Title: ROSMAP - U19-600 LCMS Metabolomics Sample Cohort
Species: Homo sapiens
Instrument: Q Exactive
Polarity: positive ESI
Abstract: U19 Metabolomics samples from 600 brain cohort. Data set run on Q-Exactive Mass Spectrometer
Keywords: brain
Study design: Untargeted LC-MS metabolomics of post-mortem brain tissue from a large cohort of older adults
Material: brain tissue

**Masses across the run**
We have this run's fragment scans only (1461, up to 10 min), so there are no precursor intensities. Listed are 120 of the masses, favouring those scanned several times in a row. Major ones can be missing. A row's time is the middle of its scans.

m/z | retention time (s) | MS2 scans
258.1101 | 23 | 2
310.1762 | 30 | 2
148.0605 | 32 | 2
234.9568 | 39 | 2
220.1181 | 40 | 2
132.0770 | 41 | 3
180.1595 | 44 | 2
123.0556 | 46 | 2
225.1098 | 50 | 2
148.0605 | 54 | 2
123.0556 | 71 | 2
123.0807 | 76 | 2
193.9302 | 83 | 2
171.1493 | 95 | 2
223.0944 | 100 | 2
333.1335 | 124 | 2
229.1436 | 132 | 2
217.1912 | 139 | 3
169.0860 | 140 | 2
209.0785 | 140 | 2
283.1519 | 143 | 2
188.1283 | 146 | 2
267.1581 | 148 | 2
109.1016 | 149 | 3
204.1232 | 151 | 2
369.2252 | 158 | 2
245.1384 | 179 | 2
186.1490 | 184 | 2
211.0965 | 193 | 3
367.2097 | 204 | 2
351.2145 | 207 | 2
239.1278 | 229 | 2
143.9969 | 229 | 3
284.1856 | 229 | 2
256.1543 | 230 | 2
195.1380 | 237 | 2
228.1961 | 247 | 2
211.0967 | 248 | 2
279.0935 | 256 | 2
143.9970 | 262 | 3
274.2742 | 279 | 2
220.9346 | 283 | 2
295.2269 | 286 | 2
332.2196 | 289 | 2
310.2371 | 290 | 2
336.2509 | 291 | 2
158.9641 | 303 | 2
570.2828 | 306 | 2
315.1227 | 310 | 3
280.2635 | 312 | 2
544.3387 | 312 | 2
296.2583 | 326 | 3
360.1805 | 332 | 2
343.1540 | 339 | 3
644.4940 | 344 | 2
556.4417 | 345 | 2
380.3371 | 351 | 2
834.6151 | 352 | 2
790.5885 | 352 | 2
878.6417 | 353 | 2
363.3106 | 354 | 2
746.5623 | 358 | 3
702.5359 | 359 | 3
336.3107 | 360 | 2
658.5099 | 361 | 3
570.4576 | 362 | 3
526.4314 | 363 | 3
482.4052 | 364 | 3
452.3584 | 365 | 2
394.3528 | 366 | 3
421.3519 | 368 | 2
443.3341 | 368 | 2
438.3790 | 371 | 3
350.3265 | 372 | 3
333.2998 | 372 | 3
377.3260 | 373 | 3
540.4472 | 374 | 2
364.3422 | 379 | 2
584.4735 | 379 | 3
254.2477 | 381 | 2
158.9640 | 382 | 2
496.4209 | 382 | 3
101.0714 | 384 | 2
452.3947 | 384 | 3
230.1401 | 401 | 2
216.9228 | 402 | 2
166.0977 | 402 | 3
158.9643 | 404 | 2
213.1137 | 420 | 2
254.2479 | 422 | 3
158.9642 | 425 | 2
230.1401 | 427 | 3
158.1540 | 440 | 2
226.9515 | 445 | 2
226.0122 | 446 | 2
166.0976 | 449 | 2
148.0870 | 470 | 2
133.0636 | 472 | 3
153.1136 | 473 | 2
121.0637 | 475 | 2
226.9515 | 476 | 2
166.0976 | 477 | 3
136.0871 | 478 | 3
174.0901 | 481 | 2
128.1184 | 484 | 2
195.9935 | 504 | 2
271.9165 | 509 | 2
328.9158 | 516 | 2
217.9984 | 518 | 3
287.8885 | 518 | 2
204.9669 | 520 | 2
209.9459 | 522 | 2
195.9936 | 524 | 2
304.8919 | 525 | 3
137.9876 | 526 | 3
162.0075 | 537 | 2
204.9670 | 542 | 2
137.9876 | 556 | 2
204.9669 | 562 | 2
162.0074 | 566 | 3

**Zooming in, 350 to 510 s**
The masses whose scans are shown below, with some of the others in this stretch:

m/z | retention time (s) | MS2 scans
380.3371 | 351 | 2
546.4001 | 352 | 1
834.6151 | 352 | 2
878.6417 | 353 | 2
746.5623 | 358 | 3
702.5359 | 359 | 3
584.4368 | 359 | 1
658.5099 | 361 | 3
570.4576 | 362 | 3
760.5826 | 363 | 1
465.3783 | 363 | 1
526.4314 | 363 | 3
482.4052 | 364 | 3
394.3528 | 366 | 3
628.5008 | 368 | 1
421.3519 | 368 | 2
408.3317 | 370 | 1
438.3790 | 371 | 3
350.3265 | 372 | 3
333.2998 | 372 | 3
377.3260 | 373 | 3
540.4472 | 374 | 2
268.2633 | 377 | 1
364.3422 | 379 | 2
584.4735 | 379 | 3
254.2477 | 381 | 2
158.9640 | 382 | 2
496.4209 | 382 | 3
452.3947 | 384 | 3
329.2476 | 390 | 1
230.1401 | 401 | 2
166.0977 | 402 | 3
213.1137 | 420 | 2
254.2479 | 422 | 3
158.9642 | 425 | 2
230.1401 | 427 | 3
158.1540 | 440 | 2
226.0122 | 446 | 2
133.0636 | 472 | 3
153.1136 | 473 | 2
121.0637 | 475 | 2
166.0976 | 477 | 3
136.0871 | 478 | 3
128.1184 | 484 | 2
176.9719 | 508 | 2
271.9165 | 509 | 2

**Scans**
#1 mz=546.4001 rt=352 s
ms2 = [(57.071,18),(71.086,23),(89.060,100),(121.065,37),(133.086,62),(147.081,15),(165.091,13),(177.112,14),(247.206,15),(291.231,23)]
Level 3: related to the [M+NH4]+ ion of Nonoxynol-9, CCCCCCCCCc1ccc(OCCOCCOCCOCCOCCOCCOCCOCCOCCO)cc1, with -C4H8O2 (-88.0524 Da). Likely C29H52O8, observed as [M+NH4]+. Treat the relationship as a lead only.
Peak formulas, by exact mass: 247.206 = C17H27O+ | 165.091 = C10H13O2+ | 147.081 = C10H11O+ | 121.065 = C8H9O+ | 71.086 = C5H11+ | 57.071 = C4H9+

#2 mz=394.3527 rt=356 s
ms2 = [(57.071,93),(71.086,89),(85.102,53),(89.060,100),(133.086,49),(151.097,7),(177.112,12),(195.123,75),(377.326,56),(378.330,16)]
Likely formula C21H44O5 ([M+NH4]+, ion C21H48NO5+). (p = 0.99). Class: Organooxygen compounds.
Peak formulas, by exact mass: 195.123 = C8H19O5+ | 151.097 = C6H15O4+ | 85.102 = C6H13+ | 71.086 = C5H11+ | 57.071 = C4H9+

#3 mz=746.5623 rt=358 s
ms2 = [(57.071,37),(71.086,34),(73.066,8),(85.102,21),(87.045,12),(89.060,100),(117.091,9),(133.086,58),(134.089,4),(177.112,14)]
Likely formula C37H76O13 ([M+NH4]+, ion C37H80NO13+). (p = 0.98). Class: Organooxygen compounds.
Peak formulas, by exact mass: 177.112 = C8H17O4+ | 133.086 = C6H13O3+ | 117.091 = C6H13O2+ | 89.060 = C4H9O2+ | 87.045 = C4H7O2+ | 85.102 = C6H13+ | 73.066 = C4H9O+ | 71.086 = C5H11+ | 57.071 = C4H9+

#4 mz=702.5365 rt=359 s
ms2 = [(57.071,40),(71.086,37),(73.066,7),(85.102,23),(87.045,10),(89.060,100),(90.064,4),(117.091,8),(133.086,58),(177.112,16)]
Likely formula C35H72O12 ([M+NH4]+, ion C35H76NO12+). (p = 0.96).
Peak formulas, by exact mass: 177.112 = C8H17O4+ | 133.086 = C6H13O3+ | 117.091 = C6H13O2+ | 89.060 = C4H9O2+ | 87.045 = C4H7O2+ | 85.102 = C6H13+ | 73.066 = C4H9O+ | 71.086 = C5H11+ | 57.071 = C4H9+

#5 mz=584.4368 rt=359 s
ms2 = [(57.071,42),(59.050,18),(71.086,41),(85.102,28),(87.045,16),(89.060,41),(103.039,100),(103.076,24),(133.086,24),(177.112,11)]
Likely formula C29H58O10 ([M+NH4]+, ion C29H62NO10+). (p = 0.97). Class: Carboxylic acids and derivatives.
Possible structures for C29H58O10 [M+NH4]+ (probability): CCCCCCCCCCCCCOCCOCCOCCOCCOCCOCCOCCOCC(=O)O (0.50) | none of these (0.50)
Peak formulas, by exact mass: 177.112 = C8H17O4+ | 133.086 = C6H13O3+ | 103.076 = C5H11O2+ | 103.039 = C4H7O3+ | 89.060 = C4H9O2+ | 87.045 = C4H7O2+ | 85.102 = C6H13+ | 71.086 = C5H11+ | 59.050 = C3H7O+ | 57.071 = C4H9+

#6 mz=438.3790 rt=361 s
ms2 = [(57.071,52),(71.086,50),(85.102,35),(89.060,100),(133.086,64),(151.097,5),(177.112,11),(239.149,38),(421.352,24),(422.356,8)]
Likely formula C23H48O6 ([M+NH4]+, ion C23H52NO6+). (p = 0.99). Class: Organooxygen compounds.
Peak formulas, by exact mass: 239.149 = C10H23O6+ | 151.097 = C6H15O4+ | 85.102 = C6H13+ | 71.086 = C5H11+ | 57.071 = C4H9+

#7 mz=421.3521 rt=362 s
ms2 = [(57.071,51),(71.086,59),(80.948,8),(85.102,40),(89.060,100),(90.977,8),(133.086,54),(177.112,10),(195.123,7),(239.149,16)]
Comes out with scan 6, and together they fit one molecule, C23H48O6, as [M+NH4]+ there and [M+H]+ here. So this ion is probably C23H49O6+.
Possible structures for C23H48O6 [M+H]+ (probability): 2-[2-[2-[2-(2-tridecoxyethoxy)ethoxy]ethoxy]ethoxy]ethanol, CCCCCCCCCCCCCOCCOCCOCCOCCOCCO (0.48) | none of these (0.52)
Peak formulas, by exact mass: 239.149 = C10H23O6+ | 195.123 = C8H19O5+ | 85.102 = C6H13+ | 71.086 = C5H11+ | 57.071 = C4H9+

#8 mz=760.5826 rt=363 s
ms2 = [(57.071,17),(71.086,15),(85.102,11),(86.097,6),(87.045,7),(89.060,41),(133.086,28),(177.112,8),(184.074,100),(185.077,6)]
phosphatidylcholine; PC 34:1; C42H82NO8P; [M+H]+.
Peak formulas, by exact mass: 184.074 = C5H15NO4P+ | 87.045 = C4H7O2+ | 86.097 = C5H12N+ | 85.102 = C6H13+ | 71.086 = C5H11+ | 57.071 = C4H9+

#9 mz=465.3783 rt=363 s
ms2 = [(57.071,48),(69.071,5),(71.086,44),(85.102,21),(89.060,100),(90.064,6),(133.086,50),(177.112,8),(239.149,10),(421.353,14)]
Likely formula C25H52O7 ([M+H]+, ion C25H53O7+). (p = 0.96).
Peak formulas, by exact mass: 421.353 = C23H49O6+ | 239.149 = C10H23O6+ | 85.102 = C6H13+ | 71.086 = C5H11+ | 69.071 = C5H9+ | 57.071 = C4H9+

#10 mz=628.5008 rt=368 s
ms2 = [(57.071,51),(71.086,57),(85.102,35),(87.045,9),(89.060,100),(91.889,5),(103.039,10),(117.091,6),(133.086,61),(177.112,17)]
Likely formula C32H66O10 ([M+NH4]+, ion C32H70NO10+). (p = 0.96).
Possible structures for C32H66O10 [M+NH4]+ (probability): CCCCCCCCCCCCCCOCCOCCOCCOCCOCCOCCOCCOCCOCCO (0.50) | none of these (0.50)
Peak formulas, by exact mass: 177.112 = C8H17O4+ | 133.086 = C6H13O3+ | 117.091 = C6H13O2+ | 103.039 = C4H7O3+ | 89.060 = C4H9O2+ | 87.045 = C4H7O2+ | 85.102 = C6H13+ | 71.086 = C5H11+ | 57.071 = C4H9+

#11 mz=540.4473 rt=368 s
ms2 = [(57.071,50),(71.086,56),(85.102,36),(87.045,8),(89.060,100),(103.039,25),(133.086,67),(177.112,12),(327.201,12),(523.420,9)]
Likely formula C28H58O8 ([M+NH4]+, ion C28H62NO8+). (p = 0.99). Class: Organooxygen compounds.
Possible structures for C28H58O8 [M+NH4]+ (probability): CCCCCCCCCCCCCCOCCOCCOCCOCCOCCOCCOCCO (0.48) | none of these (0.52)
Peak formulas, by exact mass: 103.039 = C4H7O3+ | 87.045 = C4H7O2+ | 85.102 = C6H13+ | 71.086 = C5H11+ | 57.071 = C4H9+

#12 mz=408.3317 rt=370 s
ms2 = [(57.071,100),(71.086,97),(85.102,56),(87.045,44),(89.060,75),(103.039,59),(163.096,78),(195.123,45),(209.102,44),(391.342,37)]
Likely formula C21H42O6 ([M+NH4]+, ion C21H46NO6+). (p = 0.97). Class: Carboxylic acids and derivatives.
Peak formulas, by exact mass: 209.102 = C8H17O6+ | 195.123 = C8H19O5+ | 163.096 = C7H15O4+ | 103.039 = C4H7O3+ | 87.045 = C4H7O2+ | 85.102 = C6H13+ | 71.086 = C5H11+ | 57.071 = C4H9+

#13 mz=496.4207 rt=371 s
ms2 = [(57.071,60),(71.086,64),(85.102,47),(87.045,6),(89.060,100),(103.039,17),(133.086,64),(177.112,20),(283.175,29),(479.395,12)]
Likely formula C26H54O7 ([M+NH4]+, ion C26H58NO7+). (p = 0.98). Class: Organooxygen compounds.
Possible structures for C26H54O7 [M+NH4]+ (probability): 3,6,9,12,15,18-Hexaoxadotriacontan-1-ol, CCCCCCCCCCCCCCOCCOCCOCCOCCOCCOCCO (0.48) | none of these (0.52)
Peak formulas, by exact mass: 479.395 = C26H55O7+ | 283.175 = C12H27O7+ | 103.039 = C4H7O3+ | 87.045 = C4H7O2+ | 85.102 = C6H13+ | 71.086 = C5H11+ | 57.071 = C4H9+

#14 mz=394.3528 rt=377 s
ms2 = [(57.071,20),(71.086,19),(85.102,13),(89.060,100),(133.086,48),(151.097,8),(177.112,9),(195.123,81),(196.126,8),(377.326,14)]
Likely formula C21H44O5 ([M+NH4]+, ion C21H48NO5+). (p = 0.99). Class: Organooxygen compounds.
Peak formulas, by exact mass: 195.123 = C8H19O5+ | 151.097 = C6H15O4+ | 85.102 = C6H13+ | 71.086 = C5H11+ | 57.071 = C4H9+

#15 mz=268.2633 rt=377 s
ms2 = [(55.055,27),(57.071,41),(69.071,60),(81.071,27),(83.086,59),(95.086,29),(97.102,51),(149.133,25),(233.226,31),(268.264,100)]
Composition C17H34NO+; not identified further. (p = 1.00). Class: Fatty Acyls.
Peak formulas, by exact mass: 268.264 = precursor | 97.102 = C7H13+ | 95.086 = C7H11+ | 83.086 = C6H11+ | 81.071 = C6H9+ | 69.071 = C5H9+ | 57.071 = C4H9+ | 55.055 = C4H7+

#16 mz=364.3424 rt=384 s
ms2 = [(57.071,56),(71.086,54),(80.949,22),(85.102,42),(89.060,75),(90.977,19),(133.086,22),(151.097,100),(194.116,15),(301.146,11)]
Likely formula C20H42O4 ([M+NH4]+, ion C20H46NO4+). (p = 0.94).
Possible structures for C20H42O4 [M+NH4]+ (probability): 2-[2-(2-tetradecoxyethoxy)ethoxy]ethanol, CCCCCCCCCCCCCCOCCOCCOCCO (0.44) | none of these (0.56)
Peak formulas, by exact mass: 151.097 = C6H15O4+ | 85.102 = C6H13+ | 71.086 = C5H11+ | 57.071 = C4H9+

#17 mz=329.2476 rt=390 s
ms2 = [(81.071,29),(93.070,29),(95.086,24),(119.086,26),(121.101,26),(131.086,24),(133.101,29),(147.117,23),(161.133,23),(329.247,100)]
Composition C22H33O2+; not identified further. (p = 1.00).
Peak formulas, by exact mass: 329.247 = precursor | 161.133 = C12H17+ | 147.117 = C11H15+ | 133.101 = C10H13+ | 131.086 = C10H11+ | 121.101 = C9H13+ | 119.086 = C9H11+ | 95.086 = C7H11+ | 93.070 = C7H9+ | 81.071 = C6H9+

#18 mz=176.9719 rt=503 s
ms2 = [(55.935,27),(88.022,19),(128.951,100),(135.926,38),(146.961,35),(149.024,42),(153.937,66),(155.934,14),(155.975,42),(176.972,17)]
Likely inorganic or metal-containing ion. (p = 0.80)

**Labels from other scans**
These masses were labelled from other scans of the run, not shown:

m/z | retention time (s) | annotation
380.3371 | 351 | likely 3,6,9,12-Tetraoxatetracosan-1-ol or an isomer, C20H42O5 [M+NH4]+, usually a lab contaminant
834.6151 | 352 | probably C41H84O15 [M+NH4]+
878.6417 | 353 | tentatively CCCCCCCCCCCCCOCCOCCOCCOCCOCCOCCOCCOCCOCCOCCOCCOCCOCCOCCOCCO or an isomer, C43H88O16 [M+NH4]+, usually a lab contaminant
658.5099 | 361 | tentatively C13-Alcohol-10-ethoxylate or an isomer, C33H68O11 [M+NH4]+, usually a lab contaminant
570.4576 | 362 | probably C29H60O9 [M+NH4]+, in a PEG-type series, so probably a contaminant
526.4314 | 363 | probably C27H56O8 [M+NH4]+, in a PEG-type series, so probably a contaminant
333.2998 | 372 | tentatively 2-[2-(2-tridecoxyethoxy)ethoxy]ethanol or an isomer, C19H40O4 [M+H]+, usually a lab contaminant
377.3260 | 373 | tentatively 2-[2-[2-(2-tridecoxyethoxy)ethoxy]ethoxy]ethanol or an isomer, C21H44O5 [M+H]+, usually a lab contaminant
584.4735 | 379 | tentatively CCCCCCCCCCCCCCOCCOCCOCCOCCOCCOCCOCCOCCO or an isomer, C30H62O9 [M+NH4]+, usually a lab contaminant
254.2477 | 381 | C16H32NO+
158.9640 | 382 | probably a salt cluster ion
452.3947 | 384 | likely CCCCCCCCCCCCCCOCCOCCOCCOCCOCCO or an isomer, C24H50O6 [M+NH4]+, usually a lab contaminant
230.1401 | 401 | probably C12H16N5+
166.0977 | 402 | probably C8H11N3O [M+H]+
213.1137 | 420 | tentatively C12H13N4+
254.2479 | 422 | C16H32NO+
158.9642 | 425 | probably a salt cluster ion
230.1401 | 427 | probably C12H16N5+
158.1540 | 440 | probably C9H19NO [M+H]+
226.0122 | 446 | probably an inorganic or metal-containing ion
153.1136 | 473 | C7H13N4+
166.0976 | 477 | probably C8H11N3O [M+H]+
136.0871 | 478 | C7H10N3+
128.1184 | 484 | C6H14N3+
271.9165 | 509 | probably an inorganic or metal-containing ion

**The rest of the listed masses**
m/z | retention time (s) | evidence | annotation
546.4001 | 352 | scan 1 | probably C29H52O8 [M+NH4]+, in a PEG-type series, so probably a contaminant
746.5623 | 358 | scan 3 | probably C37H76O13 [M+NH4]+
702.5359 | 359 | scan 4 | probably C35H72O12 [M+NH4]+
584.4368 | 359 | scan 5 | probably C29H58O10 [M+NH4]+
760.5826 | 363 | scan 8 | PC 34:1, C42H82NO8P [M+H]+, though it lies in a PEG-type series
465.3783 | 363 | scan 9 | probably C25H52O7 [M+H]+
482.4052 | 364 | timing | probably [M+NH4]+ of the molecule that gives 465.3783 (C25H52O7)
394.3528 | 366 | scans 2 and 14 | probably C21H44O5 [M+NH4]+, in a PEG-type series, so probably a contaminant
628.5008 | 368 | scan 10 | probably C32H66O10 [M+NH4]+, in a PEG-type series, so probably a contaminant
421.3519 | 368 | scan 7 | probably C23H48O6 [M+H]+
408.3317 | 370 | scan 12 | probably C21H42O6 [M+NH4]+
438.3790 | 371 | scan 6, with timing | probably [M+NH4]+ of the molecule that gives 421.3519 (C23H48O6)
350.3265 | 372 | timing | probably [M+NH4]+ of the molecule that gives 333.2998 (tentatively 2-[2-(2-tridecoxyethoxy)ethoxy]ethanol or an isomer), usually a lab contaminant
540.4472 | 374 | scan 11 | probably C28H58O8 [M+NH4]+, in a PEG-type series, so probably a contaminant
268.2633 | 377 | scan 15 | C17H34NO+
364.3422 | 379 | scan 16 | probably C20H42O4 [M+NH4]+, in a PEG-type series, so probably a contaminant
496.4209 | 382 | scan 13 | probably C26H54O7 [M+NH4]+, in a PEG-type series, so probably a contaminant
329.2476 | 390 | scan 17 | C22H33O2+
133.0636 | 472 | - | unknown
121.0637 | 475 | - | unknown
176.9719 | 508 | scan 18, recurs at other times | probably an inorganic or metal-containing ion (perhaps background, or a peak's tail)

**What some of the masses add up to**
- At 363 s, 2 masses probably come from one molecule, C25H52O7: 465.3783 [M+H]+ and 482.4052 [M+NH4]+.
- At 368 s, 2 masses probably come from one molecule, C23H48O6: 421.3519 [M+H]+ and 438.3790 [M+NH4]+.
- At 372 s, 2 masses probably come from one molecule, tentatively 2-[2-(2-tridecoxyethoxy)ethoxy]ethanol or an isomer (C19H40O4), usually a lab contaminant: 333.2998 [M+H]+ and 350.3265 [M+NH4]+.